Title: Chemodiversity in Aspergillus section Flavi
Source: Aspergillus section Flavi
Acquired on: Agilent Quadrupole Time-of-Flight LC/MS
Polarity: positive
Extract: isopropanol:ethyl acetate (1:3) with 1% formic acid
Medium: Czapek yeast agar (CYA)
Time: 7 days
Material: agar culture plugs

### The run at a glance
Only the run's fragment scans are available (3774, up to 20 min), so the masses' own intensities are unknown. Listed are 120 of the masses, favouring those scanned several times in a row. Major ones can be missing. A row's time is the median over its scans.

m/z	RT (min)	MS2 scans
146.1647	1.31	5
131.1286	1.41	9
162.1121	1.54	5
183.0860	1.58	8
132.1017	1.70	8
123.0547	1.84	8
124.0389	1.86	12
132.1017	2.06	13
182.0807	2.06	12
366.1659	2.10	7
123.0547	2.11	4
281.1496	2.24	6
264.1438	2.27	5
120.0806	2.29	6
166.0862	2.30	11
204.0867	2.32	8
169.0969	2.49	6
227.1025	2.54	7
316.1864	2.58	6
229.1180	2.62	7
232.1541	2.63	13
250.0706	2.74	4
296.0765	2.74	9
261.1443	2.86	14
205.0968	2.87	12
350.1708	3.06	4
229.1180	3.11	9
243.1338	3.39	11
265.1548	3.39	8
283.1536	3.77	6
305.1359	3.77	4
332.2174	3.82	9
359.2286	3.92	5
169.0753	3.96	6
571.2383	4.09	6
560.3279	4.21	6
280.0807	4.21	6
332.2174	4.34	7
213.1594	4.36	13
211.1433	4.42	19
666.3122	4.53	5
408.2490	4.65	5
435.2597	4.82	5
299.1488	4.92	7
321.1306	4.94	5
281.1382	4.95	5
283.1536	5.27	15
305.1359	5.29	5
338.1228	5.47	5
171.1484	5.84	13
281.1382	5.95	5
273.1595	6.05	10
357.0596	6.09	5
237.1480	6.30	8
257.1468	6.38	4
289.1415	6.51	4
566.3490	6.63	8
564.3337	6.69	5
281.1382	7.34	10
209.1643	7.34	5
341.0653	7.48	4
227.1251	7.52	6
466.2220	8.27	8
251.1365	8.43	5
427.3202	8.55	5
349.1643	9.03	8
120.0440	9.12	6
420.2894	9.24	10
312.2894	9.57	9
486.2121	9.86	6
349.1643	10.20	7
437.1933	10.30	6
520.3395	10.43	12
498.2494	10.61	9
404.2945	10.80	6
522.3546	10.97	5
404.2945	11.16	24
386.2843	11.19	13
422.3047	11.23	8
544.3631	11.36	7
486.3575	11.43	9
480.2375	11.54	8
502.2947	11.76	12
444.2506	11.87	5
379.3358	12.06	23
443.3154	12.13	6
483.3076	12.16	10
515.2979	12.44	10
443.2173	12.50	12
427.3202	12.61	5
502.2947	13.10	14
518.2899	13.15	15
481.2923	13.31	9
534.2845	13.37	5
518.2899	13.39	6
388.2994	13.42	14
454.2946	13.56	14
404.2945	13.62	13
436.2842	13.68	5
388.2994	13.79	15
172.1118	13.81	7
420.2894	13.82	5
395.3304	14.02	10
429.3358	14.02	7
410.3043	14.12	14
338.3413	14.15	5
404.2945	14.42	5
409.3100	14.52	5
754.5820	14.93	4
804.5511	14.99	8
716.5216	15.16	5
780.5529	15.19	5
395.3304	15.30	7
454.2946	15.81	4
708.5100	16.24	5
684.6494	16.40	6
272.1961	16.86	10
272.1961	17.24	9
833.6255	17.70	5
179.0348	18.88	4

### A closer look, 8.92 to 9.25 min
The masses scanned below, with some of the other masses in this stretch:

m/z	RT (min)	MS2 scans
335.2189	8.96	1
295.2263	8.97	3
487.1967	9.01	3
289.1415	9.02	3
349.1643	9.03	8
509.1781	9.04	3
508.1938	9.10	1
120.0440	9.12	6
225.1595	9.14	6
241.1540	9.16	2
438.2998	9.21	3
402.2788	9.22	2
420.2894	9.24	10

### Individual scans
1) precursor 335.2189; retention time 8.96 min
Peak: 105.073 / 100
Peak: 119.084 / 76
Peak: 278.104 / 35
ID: Ion formula probably C18H32NaO4+. Some main peaks are unassigned, so the spectrum may be mixed.

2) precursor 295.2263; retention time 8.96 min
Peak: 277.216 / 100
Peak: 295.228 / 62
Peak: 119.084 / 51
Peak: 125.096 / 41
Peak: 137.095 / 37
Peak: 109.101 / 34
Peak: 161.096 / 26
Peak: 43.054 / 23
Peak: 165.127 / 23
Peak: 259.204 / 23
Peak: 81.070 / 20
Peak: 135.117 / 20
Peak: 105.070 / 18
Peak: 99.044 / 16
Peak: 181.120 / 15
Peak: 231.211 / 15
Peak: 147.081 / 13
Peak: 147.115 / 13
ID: Ion C18H31O3+, likely [M+H]+ of C18H30O3; structure open.
Peak formulas, by exact mass: 295.228 precursor; 277.216 C18H29O2+ (H2O lost); 259.204 C18H27O+ (2 H2O lost); 231.211 C17H27+ (CH2O2 + H2O lost); 165.127 C11H17O+; 161.096 C11H13O+; 147.081 C10H11O+; 137.095 C9H13O+; 135.117 C10H15+; 125.096 C8H13O+; 119.084 C9H11+; 109.101 C8H13+; 105.070 C8H9+; 99.044 C5H7O2+; 81.070 C6H9+; 43.054 C3H7+

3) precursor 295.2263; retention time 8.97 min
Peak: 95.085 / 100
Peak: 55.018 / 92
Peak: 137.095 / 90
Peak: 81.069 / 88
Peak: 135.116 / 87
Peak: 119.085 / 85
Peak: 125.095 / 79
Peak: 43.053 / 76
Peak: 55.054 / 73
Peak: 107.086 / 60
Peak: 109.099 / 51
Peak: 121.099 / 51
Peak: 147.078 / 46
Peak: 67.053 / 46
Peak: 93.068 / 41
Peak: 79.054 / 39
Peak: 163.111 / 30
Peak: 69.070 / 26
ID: The ion is C18H31O3+.
Peak formulas, by exact mass: 163.111 C11H15O+; 137.095 C9H13O+; 135.116 C10H15+; 119.085 C9H11+; 107.086 C8H11+; 95.085 C7H11+; 81.069 C6H9+; 79.054 C6H7+; 69.070 C5H9+; 55.054 C4H7+; 55.018 C3H3O+; 43.053 C3H7+

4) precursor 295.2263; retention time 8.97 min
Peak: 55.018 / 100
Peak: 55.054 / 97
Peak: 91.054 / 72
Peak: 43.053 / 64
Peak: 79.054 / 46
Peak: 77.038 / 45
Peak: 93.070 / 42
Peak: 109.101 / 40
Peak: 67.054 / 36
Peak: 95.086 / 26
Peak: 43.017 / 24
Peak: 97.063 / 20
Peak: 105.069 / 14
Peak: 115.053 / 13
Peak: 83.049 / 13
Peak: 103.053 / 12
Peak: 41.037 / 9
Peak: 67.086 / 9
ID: The ion is C18H31O3+.
Peak formulas, by exact mass: 109.101 C8H13+; 95.086 C7H11+; 93.070 C7H9+; 91.054 C7H7+; 83.049 C5H7O+; 79.054 C6H7+; 77.038 C6H5+; 67.054 C5H7+; 55.054 C4H7+; 55.018 C3H3O+; 43.053 C3H7+; 43.017 C2H3O+

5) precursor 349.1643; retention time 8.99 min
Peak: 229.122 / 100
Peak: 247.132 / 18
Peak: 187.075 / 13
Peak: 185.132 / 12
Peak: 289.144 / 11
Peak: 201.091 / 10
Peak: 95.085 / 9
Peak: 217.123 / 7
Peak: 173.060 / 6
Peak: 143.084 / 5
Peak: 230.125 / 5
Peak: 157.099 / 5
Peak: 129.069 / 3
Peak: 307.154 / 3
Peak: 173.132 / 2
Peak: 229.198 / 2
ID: Ion C19H25O6+, likely [M+H]+ of C19H24O6; structure open.
Peak formulas, by exact mass: 289.144 C17H21O4+ (C2H4O2 lost); 247.132 C15H19O3+; 229.122 C15H17O2+; 217.123 C14H17O2+; 201.091 C13H13O2+; 187.075 C12H11O2+; 185.132 C14H17+; 173.060 C11H9O2+; 143.084 C11H11+; 95.085 C7H11+

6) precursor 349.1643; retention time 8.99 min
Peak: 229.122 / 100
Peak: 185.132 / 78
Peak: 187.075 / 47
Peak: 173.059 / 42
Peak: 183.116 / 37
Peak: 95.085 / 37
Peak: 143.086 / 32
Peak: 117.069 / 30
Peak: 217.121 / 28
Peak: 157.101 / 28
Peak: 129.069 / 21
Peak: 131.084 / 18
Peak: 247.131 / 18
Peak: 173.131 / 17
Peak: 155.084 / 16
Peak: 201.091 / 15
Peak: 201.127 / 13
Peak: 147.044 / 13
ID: The ion is C19H25O6+.
Peak formulas, by exact mass: 247.131 C15H19O3+; 229.122 C15H17O2+; 217.121 C14H17O2+; 201.127 C14H17O+; 201.091 C13H13O2+; 187.075 C12H11O2+; 185.132 C14H17+; 183.116 C14H15+; 173.059 C11H9O2+; 157.101 C12H13+; 147.044 C9H7O2+; 143.086 C11H11+; 129.069 C10H9+; 117.069 C9H9+; 95.085 C7H11+

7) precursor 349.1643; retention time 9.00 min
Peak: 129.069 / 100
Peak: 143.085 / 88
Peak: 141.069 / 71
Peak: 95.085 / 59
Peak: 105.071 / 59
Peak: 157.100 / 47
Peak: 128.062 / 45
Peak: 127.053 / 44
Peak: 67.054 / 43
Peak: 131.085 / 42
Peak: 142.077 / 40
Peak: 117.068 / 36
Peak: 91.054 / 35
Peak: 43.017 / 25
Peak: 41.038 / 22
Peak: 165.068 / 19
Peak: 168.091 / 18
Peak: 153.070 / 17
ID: Ion C19H25O6+, likely [M+H]+ of C19H24O6; structure open.
Peak formulas, by exact mass: 157.100 C12H13+; 153.070 C12H9+; 143.085 C11H11+; 142.077 C11H10+•; 141.069 C11H9+; 131.085 C10H11+; 129.069 C10H9+; 128.062 C10H8+•; 127.053 C10H7+; 95.085 C7H11+; 91.054 C7H7+; 67.054 C5H7+; 43.017 C2H3O+; 41.038 C3H5+

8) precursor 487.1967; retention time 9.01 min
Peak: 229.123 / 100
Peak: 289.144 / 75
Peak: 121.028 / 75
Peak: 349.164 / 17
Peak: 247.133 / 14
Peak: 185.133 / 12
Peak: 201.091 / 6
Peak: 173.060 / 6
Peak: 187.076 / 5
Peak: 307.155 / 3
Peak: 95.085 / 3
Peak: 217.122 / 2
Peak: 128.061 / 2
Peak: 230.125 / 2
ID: Tentatively Astellolide B, CC(=O)OCC1(C)CCCC2(COC(C)=O)C3=C(CC(OC(=O)c4ccc(O)cc4)C12)C(=O)OC3 or a related isomer (C26H30O9, [M+H]+).
Peak formulas, by exact mass: 349.164 C19H25O6+; 289.144 C17H21O4+; 247.133 C15H19O3+; 229.123 C15H17O2+; 201.091 C13H13O2+; 187.076 C12H11O2+; 185.133 C14H17+; 173.060 C11H9O2+; 121.028 C7H5O2+
Chance of each structure for C26H30O9 [M+H]+: Astellolide B, CC(=O)OCC1(C)CCCC2(COC(C)=O)C3=C(CC(OC(=O)c4ccc(O)cc4)C12)C(=O)OC3, p=0.22; none of these, p=0.78

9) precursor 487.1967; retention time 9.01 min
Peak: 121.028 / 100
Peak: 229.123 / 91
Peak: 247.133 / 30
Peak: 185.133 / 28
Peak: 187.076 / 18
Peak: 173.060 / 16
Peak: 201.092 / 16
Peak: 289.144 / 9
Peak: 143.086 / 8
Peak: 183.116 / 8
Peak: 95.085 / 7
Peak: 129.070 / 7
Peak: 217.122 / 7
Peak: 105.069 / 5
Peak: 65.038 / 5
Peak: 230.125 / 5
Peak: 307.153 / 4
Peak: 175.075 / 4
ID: Tentatively Astellolide B, CC(=O)OCC1(C)CCCC2(COC(C)=O)C3=C(CC(OC(=O)c4ccc(O)cc4)C12)C(=O)OC3 or a related isomer (C26H30O9, [M+H]+).
Peak formulas, by exact mass: 307.153 C17H23O5+; 289.144 C17H21O4+; 247.133 C15H19O3+; 229.123 C15H17O2+; 217.122 C14H17O2+; 201.092 C13H13O2+; 187.076 C12H11O2+; 185.133 C14H17+; 183.116 C14H15+; 173.060 C11H9O2+; 143.086 C11H11+; 129.070 C10H9+; 121.028 C7H5O2+; 105.069 C8H9+; 95.085 C7H11+; 65.038 C5H5+
Chance of each structure for C26H30O9 [M+H]+: Astellolide B, CC(=O)OCC1(C)CCCC2(COC(C)=O)C3=C(CC(OC(=O)c4ccc(O)cc4)C12)C(=O)OC3, p=0.22; none of these, p=0.78

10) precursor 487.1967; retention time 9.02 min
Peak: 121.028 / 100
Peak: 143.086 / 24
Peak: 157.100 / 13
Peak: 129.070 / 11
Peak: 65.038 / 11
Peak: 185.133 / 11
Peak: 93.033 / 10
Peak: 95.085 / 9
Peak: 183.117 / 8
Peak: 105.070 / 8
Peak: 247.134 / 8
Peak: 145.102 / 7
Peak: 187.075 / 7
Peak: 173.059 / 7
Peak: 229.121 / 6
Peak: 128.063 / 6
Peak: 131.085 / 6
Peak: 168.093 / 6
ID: Tentatively Astellolide B, CC(=O)OCC1(C)CCCC2(COC(C)=O)C3=C(CC(OC(=O)c4ccc(O)cc4)C12)C(=O)OC3 or a related isomer (C26H30O9, [M+H]+).
Peak formulas, by exact mass: 247.134 C15H19O3+; 229.121 C15H17O2+; 187.075 C12H11O2+; 185.133 C14H17+; 183.117 C14H15+; 173.059 C11H9O2+; 157.100 C12H13+; 145.102 C11H13+; 143.086 C11H11+; 131.085 C10H11+; 129.070 C10H9+; 121.028 C7H5O2+; 105.070 C8H9+; 95.085 C7H11+; 93.033 C6H5O+; 65.038 C5H5+
Chance of each structure for C26H30O9 [M+H]+: Astellolide B, CC(=O)OCC1(C)CCCC2(COC(C)=O)C3=C(CC(OC(=O)c4ccc(O)cc4)C12)C(=O)OC3, p=0.22; none of these, p=0.78

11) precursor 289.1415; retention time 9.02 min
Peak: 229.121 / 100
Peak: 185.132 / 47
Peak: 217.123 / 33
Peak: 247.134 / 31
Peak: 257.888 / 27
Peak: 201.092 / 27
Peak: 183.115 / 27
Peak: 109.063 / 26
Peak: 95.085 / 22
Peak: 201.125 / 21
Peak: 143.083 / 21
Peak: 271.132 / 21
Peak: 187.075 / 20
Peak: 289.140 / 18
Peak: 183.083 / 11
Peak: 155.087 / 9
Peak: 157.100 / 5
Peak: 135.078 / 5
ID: Ion formula probably C17H21O4+. May be an in-source fragment.

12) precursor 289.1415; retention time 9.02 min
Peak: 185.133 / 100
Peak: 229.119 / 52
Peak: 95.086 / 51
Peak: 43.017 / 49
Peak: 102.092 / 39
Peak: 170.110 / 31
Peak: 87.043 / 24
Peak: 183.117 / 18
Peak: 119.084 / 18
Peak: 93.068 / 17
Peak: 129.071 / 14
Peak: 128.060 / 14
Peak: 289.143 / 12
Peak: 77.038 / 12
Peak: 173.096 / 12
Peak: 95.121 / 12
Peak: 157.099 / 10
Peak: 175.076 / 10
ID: Ion formula probably C17H21O4+. May be an in-source fragment.

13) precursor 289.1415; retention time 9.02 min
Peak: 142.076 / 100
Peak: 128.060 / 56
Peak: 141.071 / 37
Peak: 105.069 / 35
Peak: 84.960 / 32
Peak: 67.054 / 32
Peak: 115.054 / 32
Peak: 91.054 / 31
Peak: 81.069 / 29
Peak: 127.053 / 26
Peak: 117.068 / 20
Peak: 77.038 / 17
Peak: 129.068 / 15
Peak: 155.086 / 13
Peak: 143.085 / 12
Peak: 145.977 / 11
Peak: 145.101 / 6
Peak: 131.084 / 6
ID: Ion formula probably C17H21O4+. May be an in-source fragment.

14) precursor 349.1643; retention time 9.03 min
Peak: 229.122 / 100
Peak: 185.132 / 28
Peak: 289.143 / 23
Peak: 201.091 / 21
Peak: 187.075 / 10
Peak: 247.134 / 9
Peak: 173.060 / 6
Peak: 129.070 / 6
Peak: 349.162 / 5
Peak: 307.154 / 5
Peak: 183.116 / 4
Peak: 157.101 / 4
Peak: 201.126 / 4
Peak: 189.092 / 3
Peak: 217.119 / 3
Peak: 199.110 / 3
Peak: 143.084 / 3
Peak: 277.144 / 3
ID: Ion C19H25O6+, likely [M+H]+ of C19H24O6; structure open.
Peak formulas, by exact mass: 349.162 precursor; 307.154 C17H23O5+ (C2H2O lost); 289.143 C17H21O4+ (C2H4O2 lost); 247.134 C15H19O3+; 229.122 C15H17O2+; 201.091 C13H13O2+; 187.075 C12H11O2+; 185.132 C14H17+; 183.116 C14H15+; 173.060 C11H9O2+; 129.070 C10H9+

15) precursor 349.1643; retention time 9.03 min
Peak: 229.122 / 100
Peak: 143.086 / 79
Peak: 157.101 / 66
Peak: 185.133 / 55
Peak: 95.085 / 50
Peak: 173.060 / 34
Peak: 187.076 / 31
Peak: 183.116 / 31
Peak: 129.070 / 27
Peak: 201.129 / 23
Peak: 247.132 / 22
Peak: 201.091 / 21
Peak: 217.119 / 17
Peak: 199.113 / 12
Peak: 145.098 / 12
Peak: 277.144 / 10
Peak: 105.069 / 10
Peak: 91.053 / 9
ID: The ion is C19H25O6+.
Peak formulas, by exact mass: 277.144 C16H21O4+ (C3H4O2 lost); 247.132 C15H19O3+; 229.122 C15H17O2+; 201.091 C13H13O2+; 185.133 C14H17+; 183.116 C14H15+; 173.060 C11H9O2+; 157.101 C12H13+; 143.086 C11H11+; 129.070 C10H9+; 105.069 C8H9+; 95.085 C7H11+

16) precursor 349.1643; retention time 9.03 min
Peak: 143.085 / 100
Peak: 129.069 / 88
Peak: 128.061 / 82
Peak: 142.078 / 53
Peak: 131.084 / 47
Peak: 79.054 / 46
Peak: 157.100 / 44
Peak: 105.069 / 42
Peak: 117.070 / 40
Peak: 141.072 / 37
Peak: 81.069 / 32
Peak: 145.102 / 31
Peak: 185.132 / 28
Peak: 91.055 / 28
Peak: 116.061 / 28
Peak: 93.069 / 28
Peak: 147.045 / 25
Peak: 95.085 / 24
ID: Ion formula probably C19H25O6+.
Peak formulas, by exact mass: 185.132 C14H17+; 157.100 C12H13+; 143.085 C11H11+; 142.078 C11H10+•; 129.069 C10H9+; 128.061 C10H8+•; 117.070 C9H9+; 116.061 C9H8+•; 105.069 C8H9+; 95.085 C7H11+; 93.069 C7H9+; 91.055 C7H7+; 81.069 C6H9+; 79.054 C6H7+

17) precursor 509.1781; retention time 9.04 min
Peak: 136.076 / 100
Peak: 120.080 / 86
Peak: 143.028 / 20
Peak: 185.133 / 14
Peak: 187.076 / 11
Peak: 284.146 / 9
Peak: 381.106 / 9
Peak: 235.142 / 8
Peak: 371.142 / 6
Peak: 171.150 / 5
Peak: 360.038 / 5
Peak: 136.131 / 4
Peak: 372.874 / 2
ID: Elutes with scan 8, and together they fit one molecule, C26H30O9, as [M+H]+ there and [M+Na]+ here. Going by this scan only: By mass alone: 136.076 C8H10NO+, 120.080 C8H10N+. Formula: undetermined. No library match.

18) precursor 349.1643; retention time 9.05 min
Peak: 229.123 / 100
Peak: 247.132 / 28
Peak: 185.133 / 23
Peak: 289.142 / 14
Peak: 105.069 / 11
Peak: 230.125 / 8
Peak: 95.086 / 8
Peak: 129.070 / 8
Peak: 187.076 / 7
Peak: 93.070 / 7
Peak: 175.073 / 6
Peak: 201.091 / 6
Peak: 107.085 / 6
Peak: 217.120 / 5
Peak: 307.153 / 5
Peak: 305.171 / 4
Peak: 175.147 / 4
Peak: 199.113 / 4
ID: Ion C19H25O6+, likely [M+H]+ of C19H24O6; structure open.
Peak formulas, by exact mass: 307.153 C17H23O5+ (C2H2O lost); 289.142 C17H21O4+ (C2H4O2 lost); 247.132 C15H19O3+; 229.123 C15H17O2+; 201.091 C13H13O2+; 187.076 C12H11O2+; 185.133 C14H17+; 129.070 C10H9+; 107.085 C8H11+; 105.069 C8H9+; 95.086 C7H11+; 93.070 C7H9+

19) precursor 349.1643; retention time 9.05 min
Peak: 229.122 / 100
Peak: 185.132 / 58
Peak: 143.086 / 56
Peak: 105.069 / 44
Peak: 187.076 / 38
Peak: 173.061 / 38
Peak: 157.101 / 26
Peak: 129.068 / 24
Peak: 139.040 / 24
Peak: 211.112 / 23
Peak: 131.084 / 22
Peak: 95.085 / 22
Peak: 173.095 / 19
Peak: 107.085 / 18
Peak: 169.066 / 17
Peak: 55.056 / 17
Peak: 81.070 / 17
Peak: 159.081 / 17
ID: Ion C19H25O6+, likely [M+H]+ of C19H24O6; structure open.
Peak formulas, by exact mass: 229.122 C15H17O2+; 211.112 C15H15O+; 187.076 C12H11O2+; 185.132 C14H17+; 173.095 C12H13O+; 157.101 C12H13+; 143.086 C11H11+; 139.040 C7H7O3+; 131.084 C10H11+; 107.085 C8H11+; 105.069 C8H9+; 95.085 C7H11+; 81.070 C6H9+

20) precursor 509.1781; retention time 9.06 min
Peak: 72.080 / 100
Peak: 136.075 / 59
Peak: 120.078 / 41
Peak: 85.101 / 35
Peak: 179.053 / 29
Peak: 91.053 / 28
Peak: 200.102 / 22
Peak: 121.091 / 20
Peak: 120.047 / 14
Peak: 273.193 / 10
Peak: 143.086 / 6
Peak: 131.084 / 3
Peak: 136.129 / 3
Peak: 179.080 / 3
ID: Appears at about the same time as scan 8, and the two masses fit one molecule, C26H30O9, as [M+H]+ there and [M+Na]+ here. That would make the ion C26H30NaO9+.

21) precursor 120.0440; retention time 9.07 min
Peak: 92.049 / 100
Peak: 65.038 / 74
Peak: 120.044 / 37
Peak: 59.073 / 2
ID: Ion C7H6NO+, likely [M+H]+ of C7H5NO; structure open.
Peak formulas, by exact mass: 120.044 precursor; 92.049 C6H6N+ (CO lost); 65.038 C5H5+ (C2HNO lost)
Chance of each structure for C7H5NO [M+H]+: Anthranil, c1ccc2nocc2c1, p=0.16; none of these, p=0.84

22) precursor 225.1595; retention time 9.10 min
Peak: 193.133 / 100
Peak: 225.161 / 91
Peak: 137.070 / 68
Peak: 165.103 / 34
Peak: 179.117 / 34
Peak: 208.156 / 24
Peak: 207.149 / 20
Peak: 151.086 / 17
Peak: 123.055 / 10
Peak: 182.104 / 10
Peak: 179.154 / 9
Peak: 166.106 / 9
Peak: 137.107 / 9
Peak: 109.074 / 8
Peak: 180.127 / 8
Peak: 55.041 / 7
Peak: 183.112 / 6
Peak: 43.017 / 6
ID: Mass differences fit H2O to 207.149, CH4O to 193.133, C2H6O to 179.117. By mass alone: 137.107 C8H13N2+, 123.055 C6H7N2O+. Formula: undetermined. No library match.

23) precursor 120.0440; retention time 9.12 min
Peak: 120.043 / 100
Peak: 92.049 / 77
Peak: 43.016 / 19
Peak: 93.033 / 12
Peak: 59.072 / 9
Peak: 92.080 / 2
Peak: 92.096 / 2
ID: Ion C7H6NO+, likely [M+H]+ of C7H5NO; structure open.
Peak formulas, by exact mass: 120.043 precursor; 93.033 C6H5O+ (HCN lost); 92.049 C6H6N+ (CO lost)
Chance of each structure for C7H5NO [M+H]+: Anthranil, c1ccc2nocc2c1, p=0.44; 2-Hydroxybenzonitrile, N#Cc1ccccc1O, p=0.13; 4-Hydroxybenzonitrile, N#Cc1ccc(O)cc1, p=0.05; none of these, p=0.38

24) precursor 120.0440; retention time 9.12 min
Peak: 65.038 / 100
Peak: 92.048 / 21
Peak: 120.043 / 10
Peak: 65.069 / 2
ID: Ion C7H6NO+, likely [M+H]+ of C7H5NO; structure open.
Peak formulas, by exact mass: 120.043 precursor; 92.048 C6H6N+ (CO lost); 65.038 C5H5+ (C2HNO lost)

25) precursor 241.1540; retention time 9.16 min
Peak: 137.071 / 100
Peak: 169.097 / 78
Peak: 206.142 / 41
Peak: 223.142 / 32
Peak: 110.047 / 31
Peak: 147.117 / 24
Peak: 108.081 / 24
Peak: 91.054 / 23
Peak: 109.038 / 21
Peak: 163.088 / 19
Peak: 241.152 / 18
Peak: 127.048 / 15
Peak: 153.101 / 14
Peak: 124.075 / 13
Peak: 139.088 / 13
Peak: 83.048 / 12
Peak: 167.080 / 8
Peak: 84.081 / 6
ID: Ion C12H21N2O3+, likely [M+H]+ of C12H20N2O3; structure open.
Peak formulas, by exact mass: 241.152 precursor; 206.142 C12H18N2O+•; 169.097 C8H13N2O2+ (C4H8O lost); 153.101 C8H13N2O+ (C4H8O2 lost); 147.117 C11H15+ (CH6N2O3 lost); 137.071 C7H9N2O+; 124.075 C7H10NO+; 110.047 C5H6N2O+•; 108.081 C7H10N+; 91.054 C7H7+; 84.081 C5H10N+
Chance of each structure for C12H20N2O3 [M+H]+: Neohydroxyaspergillic Acid, CC(C)Cc1ncc(C(O)C(C)C)n(O)c1=O, p=0.38; CC(C)Cc1ncc(C(O)C(C)C)[n+]([O-])c1O, p=0.07; CCC(C)c1cnc(C(O)C(C)C)c(=O)n1O (in silico), p=0.03; none of these, p=0.52

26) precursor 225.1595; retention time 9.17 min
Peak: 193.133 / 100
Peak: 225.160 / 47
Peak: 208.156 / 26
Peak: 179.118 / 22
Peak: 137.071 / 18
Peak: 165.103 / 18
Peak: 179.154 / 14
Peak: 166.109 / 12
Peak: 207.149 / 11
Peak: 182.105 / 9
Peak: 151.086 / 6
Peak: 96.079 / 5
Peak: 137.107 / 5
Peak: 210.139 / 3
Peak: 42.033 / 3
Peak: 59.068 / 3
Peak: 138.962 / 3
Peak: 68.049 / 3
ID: The ion is C12H21N2O2+.
Peak formulas, by exact mass: 225.160 precursor; 208.156 C12H20N2O+•; 207.149 C12H19N2O+ (H2O lost); 193.133 C11H17N2O+ (CH4O lost); 179.154 C11H19N2+ (CH2O2 lost); 179.118 C10H15N2O+ (C2H6O lost); 166.109 C9H14N2O+•; 151.086 C8H11N2O+ (C4H10O lost); 137.107 C8H13N2+ (C4H8O2 lost); 137.071 C7H9N2O+ (C5H12O lost)

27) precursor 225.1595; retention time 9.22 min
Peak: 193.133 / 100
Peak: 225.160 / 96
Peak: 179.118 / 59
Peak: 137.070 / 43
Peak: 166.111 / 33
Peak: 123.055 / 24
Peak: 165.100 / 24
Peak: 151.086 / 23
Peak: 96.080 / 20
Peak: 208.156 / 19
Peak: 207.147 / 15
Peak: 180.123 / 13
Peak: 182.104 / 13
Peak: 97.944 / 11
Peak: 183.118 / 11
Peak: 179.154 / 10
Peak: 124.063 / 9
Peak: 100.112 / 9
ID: The ion is C12H21N2O2+.
Peak formulas, by exact mass: 225.160 precursor; 208.156 C12H20N2O+•; 193.133 C11H17N2O+ (CH4O lost); 182.104 C9H14N2O2+•; 179.154 C11H19N2+ (CH2O2 lost); 179.118 C10H15N2O+ (C2H6O lost); 151.086 C8H11N2O+ (C4H10O lost); 137.070 C7H9N2O+ (C5H12O lost); 123.055 C6H7N2O+; 100.112 C6H14N+; 96.080 C6H10N+

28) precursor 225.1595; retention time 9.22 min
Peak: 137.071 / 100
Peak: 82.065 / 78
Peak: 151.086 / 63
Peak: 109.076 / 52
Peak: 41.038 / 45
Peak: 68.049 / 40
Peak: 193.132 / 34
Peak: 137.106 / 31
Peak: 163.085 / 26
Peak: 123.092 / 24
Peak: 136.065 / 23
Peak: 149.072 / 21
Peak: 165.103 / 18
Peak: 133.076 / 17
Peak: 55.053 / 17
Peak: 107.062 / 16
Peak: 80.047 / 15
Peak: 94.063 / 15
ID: The ion is C12H21N2O2+.
Peak formulas, by exact mass: 163.085 C9H11N2O+; 151.086 C8H11N2O+ (C4H10O lost); 137.106 C8H13N2+ (C4H8O2 lost); 137.071 C7H9N2O+ (C5H12O lost); 123.092 C7H11N2+; 109.076 C6H9N2+; 82.065 C5H8N+; 68.049 C4H6N+; 55.053 C4H7+; 41.038 C3H5+
Chance of each structure for C12H20N2O2 [M+H]+: Aspergillic acid, CCC(C)c1cnc(CC(C)C)c(=O)n1O, p=0.25; Deoxyneo-beta-hydroxyaspergillic acid, CC(C)Cc1ncc(CC(C)(C)O)[nH]c1=O, p=0.04; none of these, p=0.71

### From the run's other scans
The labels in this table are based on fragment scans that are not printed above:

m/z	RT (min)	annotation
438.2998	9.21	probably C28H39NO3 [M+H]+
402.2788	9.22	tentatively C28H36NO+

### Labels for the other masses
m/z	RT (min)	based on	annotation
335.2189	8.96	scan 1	tentatively C18H32NaO4+ (the spectrum may be mixed)
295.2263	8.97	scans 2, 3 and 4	probably C18H30O3 [M+H]+
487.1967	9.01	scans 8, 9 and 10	tentatively Astellolide B or an isomer, C26H30O9 [M+H]+
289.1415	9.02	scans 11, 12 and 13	tentatively C17H21O4+
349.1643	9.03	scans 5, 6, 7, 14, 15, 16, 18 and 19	probably C19H24O6 [M+H]+
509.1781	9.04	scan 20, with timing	probably [M+Na]+ of the molecule that gives 487.1967 (tentatively Astellolide B or an isomer)
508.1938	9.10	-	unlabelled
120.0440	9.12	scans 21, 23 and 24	probably C7H5NO [M+H]+
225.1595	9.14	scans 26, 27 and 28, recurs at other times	C12H21N2O2+ (perhaps background, or a peak's tail)
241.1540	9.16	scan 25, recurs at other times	probably C12H20N2O3 [M+H]+ (perhaps background, or a peak's tail)
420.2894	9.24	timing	probably [M+H-H2O]+ of the molecule that gives 438.2998 (C28H39NO3)

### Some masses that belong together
- At 9.01 min, 2 masses probably come from one molecule, tentatively Astellolide B or an isomer (C26H30O9): 487.1967 [M+H]+ and 509.1781 [M+Na]+.
- At 9.21 min, 2 masses probably come from one molecule, C28H39NO3: 438.2998 [M+H]+ and 420.2894 [M+H-H2O]+.